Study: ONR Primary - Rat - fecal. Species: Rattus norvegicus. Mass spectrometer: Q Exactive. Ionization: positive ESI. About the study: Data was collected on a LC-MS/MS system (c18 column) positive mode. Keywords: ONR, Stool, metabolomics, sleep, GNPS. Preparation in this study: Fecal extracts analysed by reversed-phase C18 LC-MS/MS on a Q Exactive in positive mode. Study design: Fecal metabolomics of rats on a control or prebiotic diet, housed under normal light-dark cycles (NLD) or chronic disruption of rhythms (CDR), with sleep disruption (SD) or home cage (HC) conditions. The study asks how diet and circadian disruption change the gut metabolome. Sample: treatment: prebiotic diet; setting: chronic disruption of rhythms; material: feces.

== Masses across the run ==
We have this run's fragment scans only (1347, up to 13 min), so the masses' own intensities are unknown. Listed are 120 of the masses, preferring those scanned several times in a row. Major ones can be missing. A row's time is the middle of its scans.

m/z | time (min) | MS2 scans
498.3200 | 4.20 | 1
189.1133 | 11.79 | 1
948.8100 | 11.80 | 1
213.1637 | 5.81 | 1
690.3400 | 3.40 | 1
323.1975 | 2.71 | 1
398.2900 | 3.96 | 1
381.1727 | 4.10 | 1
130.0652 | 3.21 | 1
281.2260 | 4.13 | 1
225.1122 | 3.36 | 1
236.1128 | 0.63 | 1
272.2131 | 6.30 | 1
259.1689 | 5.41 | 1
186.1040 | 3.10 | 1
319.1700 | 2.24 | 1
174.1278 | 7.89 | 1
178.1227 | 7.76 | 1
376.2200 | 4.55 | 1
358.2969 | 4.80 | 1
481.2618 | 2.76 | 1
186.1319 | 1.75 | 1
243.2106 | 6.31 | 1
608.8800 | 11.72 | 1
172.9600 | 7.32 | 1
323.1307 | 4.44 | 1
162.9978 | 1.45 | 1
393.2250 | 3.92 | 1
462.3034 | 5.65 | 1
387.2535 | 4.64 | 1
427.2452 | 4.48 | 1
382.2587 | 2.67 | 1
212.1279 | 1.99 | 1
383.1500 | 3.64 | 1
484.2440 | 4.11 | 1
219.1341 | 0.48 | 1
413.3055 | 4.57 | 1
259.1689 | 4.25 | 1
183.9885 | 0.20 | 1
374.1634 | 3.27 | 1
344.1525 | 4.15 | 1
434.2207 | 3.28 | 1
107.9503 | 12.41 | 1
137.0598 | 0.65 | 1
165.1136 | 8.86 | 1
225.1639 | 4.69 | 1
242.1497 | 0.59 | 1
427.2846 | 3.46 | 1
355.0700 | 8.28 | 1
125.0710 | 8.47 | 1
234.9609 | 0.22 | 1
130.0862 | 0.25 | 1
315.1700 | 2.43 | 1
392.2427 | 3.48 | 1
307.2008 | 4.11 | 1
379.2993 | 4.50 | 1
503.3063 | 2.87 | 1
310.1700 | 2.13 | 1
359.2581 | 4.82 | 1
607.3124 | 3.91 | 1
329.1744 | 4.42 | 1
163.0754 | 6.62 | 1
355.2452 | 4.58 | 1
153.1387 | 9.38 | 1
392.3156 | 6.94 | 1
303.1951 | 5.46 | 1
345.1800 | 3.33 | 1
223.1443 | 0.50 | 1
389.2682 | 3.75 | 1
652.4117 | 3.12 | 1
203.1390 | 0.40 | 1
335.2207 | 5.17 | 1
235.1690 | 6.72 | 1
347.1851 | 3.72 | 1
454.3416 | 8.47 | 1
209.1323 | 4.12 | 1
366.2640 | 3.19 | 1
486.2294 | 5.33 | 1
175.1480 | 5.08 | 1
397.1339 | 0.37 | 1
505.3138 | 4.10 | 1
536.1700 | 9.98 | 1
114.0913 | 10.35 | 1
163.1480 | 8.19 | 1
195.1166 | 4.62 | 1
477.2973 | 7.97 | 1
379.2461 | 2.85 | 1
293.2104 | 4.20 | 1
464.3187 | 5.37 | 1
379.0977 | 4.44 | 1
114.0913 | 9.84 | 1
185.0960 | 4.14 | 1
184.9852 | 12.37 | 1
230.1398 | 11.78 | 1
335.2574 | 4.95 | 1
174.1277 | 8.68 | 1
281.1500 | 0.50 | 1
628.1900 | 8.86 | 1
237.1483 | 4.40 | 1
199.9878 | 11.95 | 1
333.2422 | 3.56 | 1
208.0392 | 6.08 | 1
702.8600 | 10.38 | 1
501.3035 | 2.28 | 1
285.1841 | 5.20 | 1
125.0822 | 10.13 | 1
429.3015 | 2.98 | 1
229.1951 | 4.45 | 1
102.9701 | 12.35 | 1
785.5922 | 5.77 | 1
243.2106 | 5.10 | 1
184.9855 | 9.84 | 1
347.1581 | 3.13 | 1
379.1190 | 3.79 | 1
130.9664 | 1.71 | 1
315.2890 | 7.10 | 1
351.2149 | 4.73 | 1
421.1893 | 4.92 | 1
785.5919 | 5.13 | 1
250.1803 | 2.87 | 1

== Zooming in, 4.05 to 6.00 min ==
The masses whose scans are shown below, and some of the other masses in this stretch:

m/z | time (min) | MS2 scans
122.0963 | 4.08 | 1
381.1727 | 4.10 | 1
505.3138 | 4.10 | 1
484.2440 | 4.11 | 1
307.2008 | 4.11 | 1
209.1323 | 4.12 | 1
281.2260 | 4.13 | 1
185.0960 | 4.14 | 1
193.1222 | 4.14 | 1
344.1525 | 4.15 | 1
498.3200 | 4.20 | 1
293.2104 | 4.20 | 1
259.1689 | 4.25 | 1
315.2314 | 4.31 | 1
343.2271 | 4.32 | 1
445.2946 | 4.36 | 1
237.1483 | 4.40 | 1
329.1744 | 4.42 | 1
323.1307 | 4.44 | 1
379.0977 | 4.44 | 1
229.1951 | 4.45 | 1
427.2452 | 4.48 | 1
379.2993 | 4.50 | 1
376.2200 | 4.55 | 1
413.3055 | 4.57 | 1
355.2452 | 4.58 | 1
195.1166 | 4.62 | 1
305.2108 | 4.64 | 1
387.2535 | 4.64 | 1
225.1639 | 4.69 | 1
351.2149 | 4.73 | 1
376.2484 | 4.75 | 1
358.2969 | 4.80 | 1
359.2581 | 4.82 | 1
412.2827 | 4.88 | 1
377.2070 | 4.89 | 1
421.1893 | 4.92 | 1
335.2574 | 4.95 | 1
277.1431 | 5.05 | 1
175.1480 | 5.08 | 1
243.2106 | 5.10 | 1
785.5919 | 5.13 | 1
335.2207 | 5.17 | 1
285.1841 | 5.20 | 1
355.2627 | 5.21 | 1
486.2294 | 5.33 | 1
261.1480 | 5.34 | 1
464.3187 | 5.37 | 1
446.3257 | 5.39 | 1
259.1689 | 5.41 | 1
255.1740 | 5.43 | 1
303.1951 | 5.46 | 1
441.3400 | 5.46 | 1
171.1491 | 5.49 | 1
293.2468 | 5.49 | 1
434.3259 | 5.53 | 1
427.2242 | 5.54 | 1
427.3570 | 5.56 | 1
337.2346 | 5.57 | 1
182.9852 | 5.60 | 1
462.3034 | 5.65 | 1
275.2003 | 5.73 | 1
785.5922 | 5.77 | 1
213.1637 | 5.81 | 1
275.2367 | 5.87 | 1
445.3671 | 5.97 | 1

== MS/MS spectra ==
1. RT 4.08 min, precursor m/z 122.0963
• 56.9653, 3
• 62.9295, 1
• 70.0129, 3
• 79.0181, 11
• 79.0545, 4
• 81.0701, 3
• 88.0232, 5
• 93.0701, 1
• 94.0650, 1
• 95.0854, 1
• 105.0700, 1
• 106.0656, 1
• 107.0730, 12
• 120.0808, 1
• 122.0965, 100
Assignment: Likely formula C8H11N ([M+H]+, ion C8H12N+).

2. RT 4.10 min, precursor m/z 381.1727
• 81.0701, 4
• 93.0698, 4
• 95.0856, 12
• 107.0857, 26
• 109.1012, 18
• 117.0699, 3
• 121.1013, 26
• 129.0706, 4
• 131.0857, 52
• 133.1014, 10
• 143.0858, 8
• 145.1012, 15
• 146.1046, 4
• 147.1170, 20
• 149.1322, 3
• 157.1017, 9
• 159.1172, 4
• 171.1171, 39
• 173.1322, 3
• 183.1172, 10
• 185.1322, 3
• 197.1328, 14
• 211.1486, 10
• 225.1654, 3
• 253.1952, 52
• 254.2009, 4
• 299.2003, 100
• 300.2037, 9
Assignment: Ranked ion formulas (unconfirmed): C20H29O5S+, score 0.86. Under C20H29O5S+: fragments: 299.2003 C20H27O2+, 253.1952 C19H25+, 211.1486 C16H19+, 197.1328 C15H17+, 183.1172 C14H15+, 171.1171 C13H15+, 159.1172 C12H15+, 157.1017 C12H13+, 147.1170 C11H15+, 145.1012 C11H13+, 143.0858 C11H11+, 133.1014 C10H13+, 131.0857 C10H11+, 129.0706 C10H9+, 121.1013 C9H13+, 109.1012 C8H13+, 107.0857 C8H11+, 95.0856 C7H11+, 93.0698 C7H9+. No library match.

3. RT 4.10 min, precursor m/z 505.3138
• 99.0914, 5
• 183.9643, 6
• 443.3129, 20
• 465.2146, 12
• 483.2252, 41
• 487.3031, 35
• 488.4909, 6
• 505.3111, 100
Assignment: Likely formula C27H46O7 ([M+Na]+, ion C27H46NaO7+).

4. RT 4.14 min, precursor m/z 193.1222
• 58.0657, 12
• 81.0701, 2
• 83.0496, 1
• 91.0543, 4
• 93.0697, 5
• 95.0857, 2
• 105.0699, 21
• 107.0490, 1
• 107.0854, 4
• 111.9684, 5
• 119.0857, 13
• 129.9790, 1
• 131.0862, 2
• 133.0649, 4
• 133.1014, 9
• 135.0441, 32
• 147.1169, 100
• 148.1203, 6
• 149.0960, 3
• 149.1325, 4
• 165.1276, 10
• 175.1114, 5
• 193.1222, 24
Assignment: Likely formula C12H16O2 ([M+H]+, ion C12H17O2+).
Fragment ions:
  193.1222: precursor
  175.1114: C12H15O+
  165.1276: C11H17O+
  149.1325: C11H17+
  147.1169: C11H15+
  135.0441: C8H7O2+
  133.1014: C10H13+
  119.0857: C9H11+
  107.0854: C8H11+
  105.0699: C8H9+
  93.0697: C7H9+
  91.0543: C7H7+

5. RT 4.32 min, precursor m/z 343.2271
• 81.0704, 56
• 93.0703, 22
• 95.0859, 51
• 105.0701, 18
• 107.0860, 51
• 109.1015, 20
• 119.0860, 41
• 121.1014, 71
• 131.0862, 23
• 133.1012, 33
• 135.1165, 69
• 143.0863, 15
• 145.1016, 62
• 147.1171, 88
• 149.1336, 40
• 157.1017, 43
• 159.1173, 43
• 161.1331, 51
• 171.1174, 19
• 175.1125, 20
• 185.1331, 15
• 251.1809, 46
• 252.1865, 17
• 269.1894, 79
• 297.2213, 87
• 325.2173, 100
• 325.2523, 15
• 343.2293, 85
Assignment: Ion formula C22H31O3+; adduct and structure open.
Fragment ions:
  343.2293: precursor
  325.2173: C22H29O2+
  297.2213: C21H29O+
  269.1894: C19H25O+
  185.1331: C14H17+
  175.1125: C12H15O+
  171.1174: C13H15+
  161.1331: C12H17+
  159.1173: C12H15+
  157.1017: C12H13+
  147.1171: C11H15+
  145.1016: C11H13+
  143.0863: C11H11+
  135.1165: C10H15+
  133.1012: C10H13+
  131.0862: C10H11+
  121.1014: C9H13+
  119.0860: C9H11+
  109.1015: C8H13+
  107.0860: C8H11+
  105.0701: C8H9+
  95.0859: C7H11+
  93.0703: C7H9+
  81.0704: C6H9+

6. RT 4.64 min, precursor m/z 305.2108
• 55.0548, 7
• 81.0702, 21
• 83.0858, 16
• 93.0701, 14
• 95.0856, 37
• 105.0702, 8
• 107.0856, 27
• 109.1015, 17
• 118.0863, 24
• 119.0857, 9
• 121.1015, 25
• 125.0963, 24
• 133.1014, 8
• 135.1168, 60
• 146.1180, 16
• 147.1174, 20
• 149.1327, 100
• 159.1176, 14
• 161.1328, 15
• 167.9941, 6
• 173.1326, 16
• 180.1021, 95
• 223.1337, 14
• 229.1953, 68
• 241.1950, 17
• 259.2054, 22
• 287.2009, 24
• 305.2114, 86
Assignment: Ion formula C19H29O3+; adduct and structure open.
Fragment ions:
  305.2114: precursor
  287.2009: C19H27O2+
  259.2054: C18H27O+
  241.1950: C18H25+
  229.1953: C17H25+
  223.1337: C13H19O3+
  173.1326: C13H17+
  161.1328: C12H17+
  159.1176: C12H15+
  149.1327: C11H17+
  147.1174: C11H15+
  135.1168: C10H15+
  133.1014: C10H13+
  125.0963: C8H13O+
  121.1015: C9H13+
  119.0857: C9H11+
  109.1015: C8H13+
  107.0856: C8H11+
  105.0702: C8H9+
  95.0856: C7H11+
  93.0701: C7H9+
  83.0858: C6H11+
  81.0702: C6H9+
  55.0548: C4H7+

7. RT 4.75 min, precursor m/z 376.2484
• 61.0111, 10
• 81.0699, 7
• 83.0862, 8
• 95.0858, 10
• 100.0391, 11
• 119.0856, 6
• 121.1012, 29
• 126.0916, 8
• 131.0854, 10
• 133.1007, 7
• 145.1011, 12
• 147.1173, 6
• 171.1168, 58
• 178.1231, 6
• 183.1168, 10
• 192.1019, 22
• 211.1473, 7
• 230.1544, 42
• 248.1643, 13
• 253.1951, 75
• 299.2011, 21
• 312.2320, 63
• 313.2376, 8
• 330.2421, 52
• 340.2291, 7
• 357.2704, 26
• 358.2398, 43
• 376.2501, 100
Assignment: Likely formula C22H33NO4 ([M+H]+, ion C22H34NO4+).
Fragment ions:
  376.2501: precursor
  330.2421: C21H32NO2+
  312.2320: C21H30NO+
  299.2011: C20H27O2+
  253.1951: C19H25+
  248.1643: C15H22NO2+
  230.1544: C15H20NO+
  192.1019: C11H14NO2+
  183.1168: C14H15+
  178.1231: C11H16NO+
  171.1168: C13H15+
  147.1173: C11H15+
  145.1011: C11H13+
  133.1007: C10H13+
  131.0854: C10H11+
  126.0916: C7H12NO+
  121.1012: C9H13+
  119.0856: C9H11+
  100.0391: C4H6NO2+
  95.0858: C7H11+
  83.0862: C6H11+
  81.0699: C6H9+

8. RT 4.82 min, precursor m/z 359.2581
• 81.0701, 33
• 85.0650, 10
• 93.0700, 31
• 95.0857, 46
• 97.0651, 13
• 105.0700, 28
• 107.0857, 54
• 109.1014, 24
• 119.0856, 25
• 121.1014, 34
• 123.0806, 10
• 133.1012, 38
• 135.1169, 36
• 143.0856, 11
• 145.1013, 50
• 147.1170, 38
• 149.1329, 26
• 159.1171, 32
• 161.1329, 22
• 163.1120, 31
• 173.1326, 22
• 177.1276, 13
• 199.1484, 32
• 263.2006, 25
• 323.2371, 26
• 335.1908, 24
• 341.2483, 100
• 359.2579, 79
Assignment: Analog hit: Alfaxalone | CC(=O)C1CCC2C3CCC4CC(O)CCC4(C)C3C(=O)CC12C | [M+H]+ | delta +26.0157 | +C2H2. Ion C23H35O3+, neutral C23H34O3. Most simply C2H2 more (two carbons and a double bond), position undetermined. The scaffold is a hypothesis.
Fragment ions:
  359.2579: precursor
  341.2483: C23H33O2+
  323.2371: C23H31O+
  199.1484: C15H19+
  177.1276: C12H17O+
  173.1326: C13H17+
  163.1120: C11H15O+
  161.1329: C12H17+
  159.1171: C12H15+
  149.1329: C11H17+
  147.1170: C11H15+
  145.1013: C11H13+
  143.0856: C11H11+
  135.1169: C10H15+
  133.1012: C10H13+
  123.0806: C8H11O+
  121.1014: C9H13+
  119.0856: C9H11+
  109.1014: C8H13+
  107.0857: C8H11+
  105.0700: C8H9+
  97.0651: C6H9O+
  95.0857: C7H11+
  93.0700: C7H9+
  85.0650: C5H9O+
  81.0701: C6H9+

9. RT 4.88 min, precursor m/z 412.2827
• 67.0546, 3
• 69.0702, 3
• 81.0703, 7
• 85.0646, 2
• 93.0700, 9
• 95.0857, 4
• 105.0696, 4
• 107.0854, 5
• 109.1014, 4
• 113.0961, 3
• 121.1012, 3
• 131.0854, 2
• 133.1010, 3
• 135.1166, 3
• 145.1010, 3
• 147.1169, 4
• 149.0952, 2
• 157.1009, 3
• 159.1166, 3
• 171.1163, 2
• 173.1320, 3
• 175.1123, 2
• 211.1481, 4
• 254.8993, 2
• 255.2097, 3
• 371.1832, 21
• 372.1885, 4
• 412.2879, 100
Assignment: By mass alone: 173.1320 C13H17+, 171.1163 C13H15+, 159.1166 C12H15+, 157.1009 C12H13+, 147.1169 C11H15+, 145.1010 C11H13+, 135.1166 C10H15+, 133.1010 C10H13+, 131.0854 C10H11+, 121.1012 C9H13+, 113.0961 C7H13O+, 109.1014 C8H13+, 107.0854 C8H11+, 105.0696 C8H9+, 95.0857 C7H11+, 93.0700 C7H9+, 85.0646 C5H9O+, 81.0703 C6H9+, 69.0702 C5H9+, 67.0546 C5H7+. Formula: undetermined. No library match.

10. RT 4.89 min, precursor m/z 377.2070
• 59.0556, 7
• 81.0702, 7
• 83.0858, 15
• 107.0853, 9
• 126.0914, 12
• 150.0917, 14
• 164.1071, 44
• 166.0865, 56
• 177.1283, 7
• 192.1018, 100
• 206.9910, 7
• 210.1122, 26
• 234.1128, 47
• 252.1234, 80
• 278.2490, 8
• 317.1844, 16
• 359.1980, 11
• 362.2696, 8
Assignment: Ion formula probably C20H29N2O5+.
Fragment ions:
  359.1980: C20H27N2O4+
  252.1234: C13H18NO4+
  234.1128: C13H16NO3+
  210.1122: C11H16NO3+
  192.1018: C11H14NO2+
  177.1283: C12H17O+
  166.0865: C9H12NO2+
  164.1071: C10H14NO+
  150.0917: C9H12NO+
  126.0914: C7H12NO+
  107.0853: C8H11+
  83.0858: C6H11+
  81.0702: C6H9+

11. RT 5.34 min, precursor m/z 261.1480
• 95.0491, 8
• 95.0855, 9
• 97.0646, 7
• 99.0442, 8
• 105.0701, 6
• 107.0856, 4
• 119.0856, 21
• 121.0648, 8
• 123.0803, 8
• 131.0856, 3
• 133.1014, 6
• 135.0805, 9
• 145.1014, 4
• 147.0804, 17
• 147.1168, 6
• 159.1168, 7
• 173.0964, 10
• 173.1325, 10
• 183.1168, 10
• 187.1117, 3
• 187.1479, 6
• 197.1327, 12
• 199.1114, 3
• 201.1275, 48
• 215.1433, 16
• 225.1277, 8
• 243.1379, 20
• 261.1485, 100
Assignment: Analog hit: Rupestonic acid | C=C(C(=O)O)C1CCC(C)C2CC(=O)C(C)=C2C1 | [M+H]+ | delta +12.0000 | +C. Ion C16H21O3+, neutral C16H20O3. The link is tentative.
Fragment ions:
  261.1485: precursor
  243.1379: C16H19O2+
  225.1277: C16H17O+
  215.1433: C15H19O+
  201.1275: C14H17O+
  199.1114: C14H15O+
  197.1327: C15H17+
  187.1479: C14H19+
  187.1117: C13H15O+
  183.1168: C14H15+
  173.1325: C13H17+
  173.0964: C12H13O+
  159.1168: C12H15+
  147.1168: C11H15+
  147.0804: C10H11O+
  145.1014: C11H13+
  135.0805: C9H11O+
  133.1014: C10H13+
  131.0856: C10H11+
  123.0803: C8H11O+
  121.0648: C8H9O+
  119.0856: C9H11+
  107.0856: C8H11+
  105.0701: C8H9+
  97.0646: C6H9O+
  95.0855: C7H11+
  95.0491: C6H7O+

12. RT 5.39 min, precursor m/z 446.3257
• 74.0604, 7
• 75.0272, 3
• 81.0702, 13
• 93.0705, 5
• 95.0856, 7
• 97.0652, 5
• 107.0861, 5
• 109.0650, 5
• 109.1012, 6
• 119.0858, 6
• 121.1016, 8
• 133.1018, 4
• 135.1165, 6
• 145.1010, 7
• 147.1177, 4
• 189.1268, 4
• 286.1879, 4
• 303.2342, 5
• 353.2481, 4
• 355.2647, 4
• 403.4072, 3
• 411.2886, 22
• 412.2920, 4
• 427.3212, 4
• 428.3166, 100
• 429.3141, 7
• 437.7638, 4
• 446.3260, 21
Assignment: Ion formula C27H44NO4+; adduct and structure open.
Fragment ions:
  446.3260: precursor
  428.3166: C27H42NO3+
  411.2886: C27H39O3+
  353.2481: C24H33O2+
  145.1010: C11H13+
  135.1165: C10H15+
  121.1016: C9H13+
  119.0858: C9H11+
  109.1012: C8H13+
  109.0650: C7H9O+
  107.0861: C8H11+
  97.0652: C6H9O+
  95.0856: C7H11+
  93.0705: C7H9+
  81.0702: C6H9+
  74.0604: C3H8NO+

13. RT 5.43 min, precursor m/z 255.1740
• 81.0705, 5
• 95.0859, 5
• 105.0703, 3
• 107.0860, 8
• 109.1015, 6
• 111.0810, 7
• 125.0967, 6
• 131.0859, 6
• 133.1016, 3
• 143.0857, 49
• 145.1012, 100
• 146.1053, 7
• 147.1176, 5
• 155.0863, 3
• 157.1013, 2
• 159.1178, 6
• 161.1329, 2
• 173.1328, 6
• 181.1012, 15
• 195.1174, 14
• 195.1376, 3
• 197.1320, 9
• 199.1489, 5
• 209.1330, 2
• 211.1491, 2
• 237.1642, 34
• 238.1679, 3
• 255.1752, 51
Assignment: Ion formula probably C18H23O+.
Fragment ions:
  255.1752: precursor
  237.1642: C18H21+
  199.1489: C15H19+
  197.1320: C15H17+
  195.1174: C15H15+
  181.1012: C14H13+
  173.1328: C13H17+
  159.1178: C12H15+
  147.1176: C11H15+
  145.1012: C11H13+
  143.0857: C11H11+
  131.0859: C10H11+
  125.0967: C8H13O+
  111.0810: C7H11O+
  109.1015: C8H13+
  107.0860: C8H11+
  95.0859: C7H11+
  81.0705: C6H9+

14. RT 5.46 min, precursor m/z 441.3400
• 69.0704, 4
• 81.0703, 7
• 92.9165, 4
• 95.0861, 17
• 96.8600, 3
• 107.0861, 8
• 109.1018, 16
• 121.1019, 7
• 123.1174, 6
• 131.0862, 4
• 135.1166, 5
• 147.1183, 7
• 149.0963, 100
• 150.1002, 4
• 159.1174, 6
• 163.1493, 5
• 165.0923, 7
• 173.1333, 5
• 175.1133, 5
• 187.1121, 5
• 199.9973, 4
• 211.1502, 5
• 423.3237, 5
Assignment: By mass alone: 159.1174 C12H15+, 149.0963 C10H13O+, 123.1174 C9H15+, 121.1019 C9H13+, 109.1018 C8H13+, 107.0861 C8H11+, 95.0861 C7H11+, 81.0703 C6H9+. Formula: undetermined. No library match.

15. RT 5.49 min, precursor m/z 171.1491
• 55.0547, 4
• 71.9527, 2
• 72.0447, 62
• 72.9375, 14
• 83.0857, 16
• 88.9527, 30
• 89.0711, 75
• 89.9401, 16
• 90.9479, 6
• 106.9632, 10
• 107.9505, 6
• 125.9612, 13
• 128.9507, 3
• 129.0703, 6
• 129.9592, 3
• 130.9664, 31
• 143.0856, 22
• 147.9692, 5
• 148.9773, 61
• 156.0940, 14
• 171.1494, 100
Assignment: Ion formula C9H19N2O+; adduct and structure open.

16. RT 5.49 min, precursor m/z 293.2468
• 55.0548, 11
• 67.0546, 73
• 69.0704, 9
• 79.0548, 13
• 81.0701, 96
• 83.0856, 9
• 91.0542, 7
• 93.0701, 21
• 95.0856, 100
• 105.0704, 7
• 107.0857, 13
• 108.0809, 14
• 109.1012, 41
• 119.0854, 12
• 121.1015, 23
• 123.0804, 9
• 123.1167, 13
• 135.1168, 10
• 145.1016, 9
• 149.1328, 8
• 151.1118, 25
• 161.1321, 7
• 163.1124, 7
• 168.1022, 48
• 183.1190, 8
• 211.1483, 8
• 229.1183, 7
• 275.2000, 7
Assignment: Tentatively the lipid FA 18:3 methyl ester (C19H32O2, [M+H]+).
Fragment ions:
  163.1124: C11H15O+
  161.1321: C12H17+
  151.1118: C10H15O+
  149.1328: C11H17+
  145.1016: C11H13+
  135.1168: C10H15+
  123.1167: C9H15+
  123.0804: C8H11O+
  121.1015: C9H13+
  119.0854: C9H11+
  109.1012: C8H13+
  107.0857: C8H11+
  105.0704: C8H9+
  95.0856: C7H11+
  93.0701: C7H9+
  91.0542: C7H7+
  83.0856: C6H11+
  81.0701: C6H9+
  79.0548: C6H7+
  69.0704: C5H9+
  67.0546: C5H7+
  55.0548: C4H7+

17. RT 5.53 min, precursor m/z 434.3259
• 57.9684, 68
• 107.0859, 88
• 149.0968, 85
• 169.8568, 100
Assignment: Ion formula probably C26H44NO4+.
Fragment ions:
  149.0968: C10H13O+
  107.0859: C8H11+
Ranked candidates for C26H40O4 [M+NH4]+:
  C=C1CCC2C(C)(CCC(OCCCCC)C2(C)C(=O)OC)C1CCc1ccoc1 (0.06)
  CCCCCCC(C)(C)c1ccc(C2CC(C(=O)O)=CCC2CCCCO)c(O)c1 (0.04)
  none of these (0.90)

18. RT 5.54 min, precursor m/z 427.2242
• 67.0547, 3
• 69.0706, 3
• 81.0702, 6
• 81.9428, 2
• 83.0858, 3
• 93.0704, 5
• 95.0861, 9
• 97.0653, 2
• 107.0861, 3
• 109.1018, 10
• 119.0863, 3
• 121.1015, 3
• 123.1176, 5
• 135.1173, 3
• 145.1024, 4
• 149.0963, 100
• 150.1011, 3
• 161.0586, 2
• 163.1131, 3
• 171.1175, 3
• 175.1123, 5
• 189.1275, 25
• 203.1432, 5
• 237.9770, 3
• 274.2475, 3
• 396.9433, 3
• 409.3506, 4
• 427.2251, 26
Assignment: Ion formula probably C24H36KO4+. This ion alone may not settle the call.
Fragment ions:
  427.2251: precursor
  203.1432: C14H19O+
  189.1275: C13H17O+
  175.1123: C12H15O+
  149.0963: C10H13O+
  123.1176: C9H15+
  109.1018: C8H13+
  95.0861: C7H11+
  93.0704: C7H9+
  81.0702: C6H9+

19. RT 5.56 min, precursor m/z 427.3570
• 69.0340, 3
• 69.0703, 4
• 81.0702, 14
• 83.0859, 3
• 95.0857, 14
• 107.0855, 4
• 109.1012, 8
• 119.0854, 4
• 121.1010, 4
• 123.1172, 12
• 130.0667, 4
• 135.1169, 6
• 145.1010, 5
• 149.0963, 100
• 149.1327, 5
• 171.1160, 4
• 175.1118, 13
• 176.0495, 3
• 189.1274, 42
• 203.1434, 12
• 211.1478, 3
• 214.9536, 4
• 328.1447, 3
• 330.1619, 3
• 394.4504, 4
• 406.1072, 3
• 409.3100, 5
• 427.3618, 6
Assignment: Likely formula C29H46O2 ([M+H]+, ion C29H47O2+). Likely class: Prenol lipids.
Fragment ions:
  427.3618: precursor
  203.1434: C14H19O+
  189.1274: C13H17O+
  175.1118: C12H15O+
  171.1160: C13H15+
  149.1327: C11H17+
  149.0963: C10H13O+
  145.1010: C11H13+
  135.1169: C10H15+
  123.1172: C9H15+
  121.1010: C9H13+
  119.0854: C9H11+
  109.1012: C8H13+
  107.0855: C8H11+
  95.0857: C7H11+
  81.0702: C6H9+
  69.0703: C5H9+
Ranked candidates for C29H46O2 [M+H]+:
  CC(C)=CCCC(C)=CCCC(C)CCCC1(C)CCc2c(C)c(O)c(C)c(C)c2O1 (0.14)
  CC(=CCCC1(C)CCc2c(C)cc(C)c(C)c2O1)CCC=C(C)CCCC(C)CO (in silico) (0.09)
  none of these (0.77)

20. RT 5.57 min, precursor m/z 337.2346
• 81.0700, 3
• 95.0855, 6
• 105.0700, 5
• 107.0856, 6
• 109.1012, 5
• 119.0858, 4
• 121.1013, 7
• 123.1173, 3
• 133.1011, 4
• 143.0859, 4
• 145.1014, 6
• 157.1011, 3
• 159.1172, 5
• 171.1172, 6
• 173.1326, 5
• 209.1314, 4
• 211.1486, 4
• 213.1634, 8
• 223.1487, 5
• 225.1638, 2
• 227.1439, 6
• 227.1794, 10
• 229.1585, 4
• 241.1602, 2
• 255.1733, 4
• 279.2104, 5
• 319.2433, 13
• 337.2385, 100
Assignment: Ion formula probably C20H33O4+.
Fragment ions:
  337.2385: precursor
  227.1794: C17H23+
  225.1638: C17H21+
  223.1487: C17H19+
  173.1326: C13H17+
  171.1172: C13H15+
  159.1172: C12H15+
  157.1011: C12H13+
  145.1014: C11H13+
  143.0859: C11H11+
  133.1011: C10H13+
  123.1173: C9H15+
  121.1013: C9H13+
  119.0858: C9H11+
  109.1012: C8H13+
  107.0856: C8H11+
  105.0700: C8H9+
  95.0855: C7H11+
  81.0700: C6H9+

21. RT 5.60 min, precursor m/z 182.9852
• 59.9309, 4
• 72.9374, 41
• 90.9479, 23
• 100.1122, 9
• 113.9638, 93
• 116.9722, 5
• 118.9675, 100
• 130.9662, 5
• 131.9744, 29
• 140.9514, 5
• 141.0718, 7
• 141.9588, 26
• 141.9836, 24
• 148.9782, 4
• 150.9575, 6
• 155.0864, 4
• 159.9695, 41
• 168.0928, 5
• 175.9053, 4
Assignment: Reads as inorganic or metal-containing ion.

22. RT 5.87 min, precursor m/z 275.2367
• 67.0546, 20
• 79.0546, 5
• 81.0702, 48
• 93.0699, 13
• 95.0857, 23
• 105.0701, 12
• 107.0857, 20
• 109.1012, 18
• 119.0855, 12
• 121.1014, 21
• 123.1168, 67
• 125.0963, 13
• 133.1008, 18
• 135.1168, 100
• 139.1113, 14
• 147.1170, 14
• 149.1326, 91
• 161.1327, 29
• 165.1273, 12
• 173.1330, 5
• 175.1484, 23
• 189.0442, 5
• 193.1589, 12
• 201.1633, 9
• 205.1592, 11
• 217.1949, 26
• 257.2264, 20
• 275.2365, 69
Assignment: Ion formula C19H31O+; adduct and structure open.
Fragment ions:
  275.2365: precursor
  257.2264: C19H29+
  217.1949: C16H25+
  205.1592: C14H21O+
  201.1633: C15H21+
  193.1589: C13H21O+
  175.1484: C13H19+
  173.1330: C13H17+
  165.1273: C11H17O+
  161.1327: C12H17+
  149.1326: C11H17+
  147.1170: C11H15+
  139.1113: C9H15O+
  135.1168: C10H15+
  133.1008: C10H13+
  125.0963: C8H13O+
  123.1168: C9H15+
  121.1014: C9H13+
  119.0855: C9H11+
  109.1012: C8H13+
  107.0857: C8H11+
  105.0701: C8H9+
  95.0857: C7H11+
  93.0699: C7H9+
  81.0702: C6H9+
  79.0546: C6H7+
  67.0546: C5H7+

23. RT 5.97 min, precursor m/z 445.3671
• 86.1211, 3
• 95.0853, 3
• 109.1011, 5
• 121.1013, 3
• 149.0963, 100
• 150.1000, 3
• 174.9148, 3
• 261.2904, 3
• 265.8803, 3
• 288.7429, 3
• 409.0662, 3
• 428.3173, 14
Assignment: Ion formula C29H49O3+; adduct and structure open.
Fragment ions:
  149.0963: C10H13O+
  109.1011: C8H13+

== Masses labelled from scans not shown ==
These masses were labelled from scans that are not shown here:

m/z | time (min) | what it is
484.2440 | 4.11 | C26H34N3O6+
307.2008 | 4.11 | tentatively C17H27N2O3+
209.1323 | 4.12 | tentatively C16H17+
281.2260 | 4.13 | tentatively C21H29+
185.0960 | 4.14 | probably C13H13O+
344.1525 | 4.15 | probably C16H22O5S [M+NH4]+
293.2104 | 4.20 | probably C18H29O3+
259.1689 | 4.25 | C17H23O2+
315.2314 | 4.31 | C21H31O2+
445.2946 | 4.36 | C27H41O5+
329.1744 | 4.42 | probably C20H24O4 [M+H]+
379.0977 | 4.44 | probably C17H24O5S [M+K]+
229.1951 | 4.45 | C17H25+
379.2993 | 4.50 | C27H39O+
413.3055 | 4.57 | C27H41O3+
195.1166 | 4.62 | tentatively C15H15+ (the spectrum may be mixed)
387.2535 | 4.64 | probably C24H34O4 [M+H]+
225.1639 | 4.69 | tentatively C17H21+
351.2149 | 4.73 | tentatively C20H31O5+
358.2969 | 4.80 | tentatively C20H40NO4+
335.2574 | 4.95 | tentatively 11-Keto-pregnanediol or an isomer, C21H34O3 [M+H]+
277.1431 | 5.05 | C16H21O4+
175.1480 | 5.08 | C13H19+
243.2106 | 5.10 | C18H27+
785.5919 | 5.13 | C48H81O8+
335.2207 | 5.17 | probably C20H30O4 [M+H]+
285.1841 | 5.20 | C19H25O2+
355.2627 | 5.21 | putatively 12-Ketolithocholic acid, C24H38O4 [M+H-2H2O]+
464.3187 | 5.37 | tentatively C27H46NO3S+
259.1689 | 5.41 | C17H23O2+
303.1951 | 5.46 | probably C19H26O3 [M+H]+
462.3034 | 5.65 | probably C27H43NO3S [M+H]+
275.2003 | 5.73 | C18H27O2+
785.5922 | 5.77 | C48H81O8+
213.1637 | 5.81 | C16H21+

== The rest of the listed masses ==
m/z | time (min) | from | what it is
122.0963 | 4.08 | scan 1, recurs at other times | probably C8H11N [M+H]+ (perhaps background, or a peak's tail)
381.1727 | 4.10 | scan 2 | unlabelled
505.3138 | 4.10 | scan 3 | probably C27H46O7 [M+Na]+
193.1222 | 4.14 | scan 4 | probably C12H16O2 [M+H]+
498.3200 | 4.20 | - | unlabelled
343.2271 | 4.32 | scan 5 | C22H31O3+
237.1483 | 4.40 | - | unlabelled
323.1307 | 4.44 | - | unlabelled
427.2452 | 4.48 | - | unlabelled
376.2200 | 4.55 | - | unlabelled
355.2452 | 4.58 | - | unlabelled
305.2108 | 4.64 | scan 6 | C19H29O3+
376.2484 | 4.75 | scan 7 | probably C22H33NO4 [M+H]+
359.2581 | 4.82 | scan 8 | probably C23H34O3 [M+H]+, in a PEG-type series, so probably a contaminant
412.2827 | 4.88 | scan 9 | unlabelled
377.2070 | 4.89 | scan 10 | tentatively C20H29N2O5+
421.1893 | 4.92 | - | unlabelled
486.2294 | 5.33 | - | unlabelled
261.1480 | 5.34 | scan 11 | probably C16H20O3 [M+H]+
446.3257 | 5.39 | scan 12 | C27H44NO4+
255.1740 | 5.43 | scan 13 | tentatively C18H23O+
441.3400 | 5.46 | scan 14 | unlabelled
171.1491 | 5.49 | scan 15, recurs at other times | probably C9H19N2O+ (perhaps background, or a peak's tail)
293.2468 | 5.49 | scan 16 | tentatively FA 18:3 methyl ester, C19H32O2 [M+H]+
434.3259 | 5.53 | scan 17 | tentatively C26H44NO4+
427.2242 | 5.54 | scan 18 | tentatively C24H36KO4+
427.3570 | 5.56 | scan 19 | probably C29H46O2 [M+H]+
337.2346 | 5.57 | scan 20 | tentatively C20H33O4+
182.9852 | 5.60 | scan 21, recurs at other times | probably an inorganic or metal-containing ion (perhaps background, or a peak's tail)
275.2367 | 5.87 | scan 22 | C19H31O+
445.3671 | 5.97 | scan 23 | C29H49O3+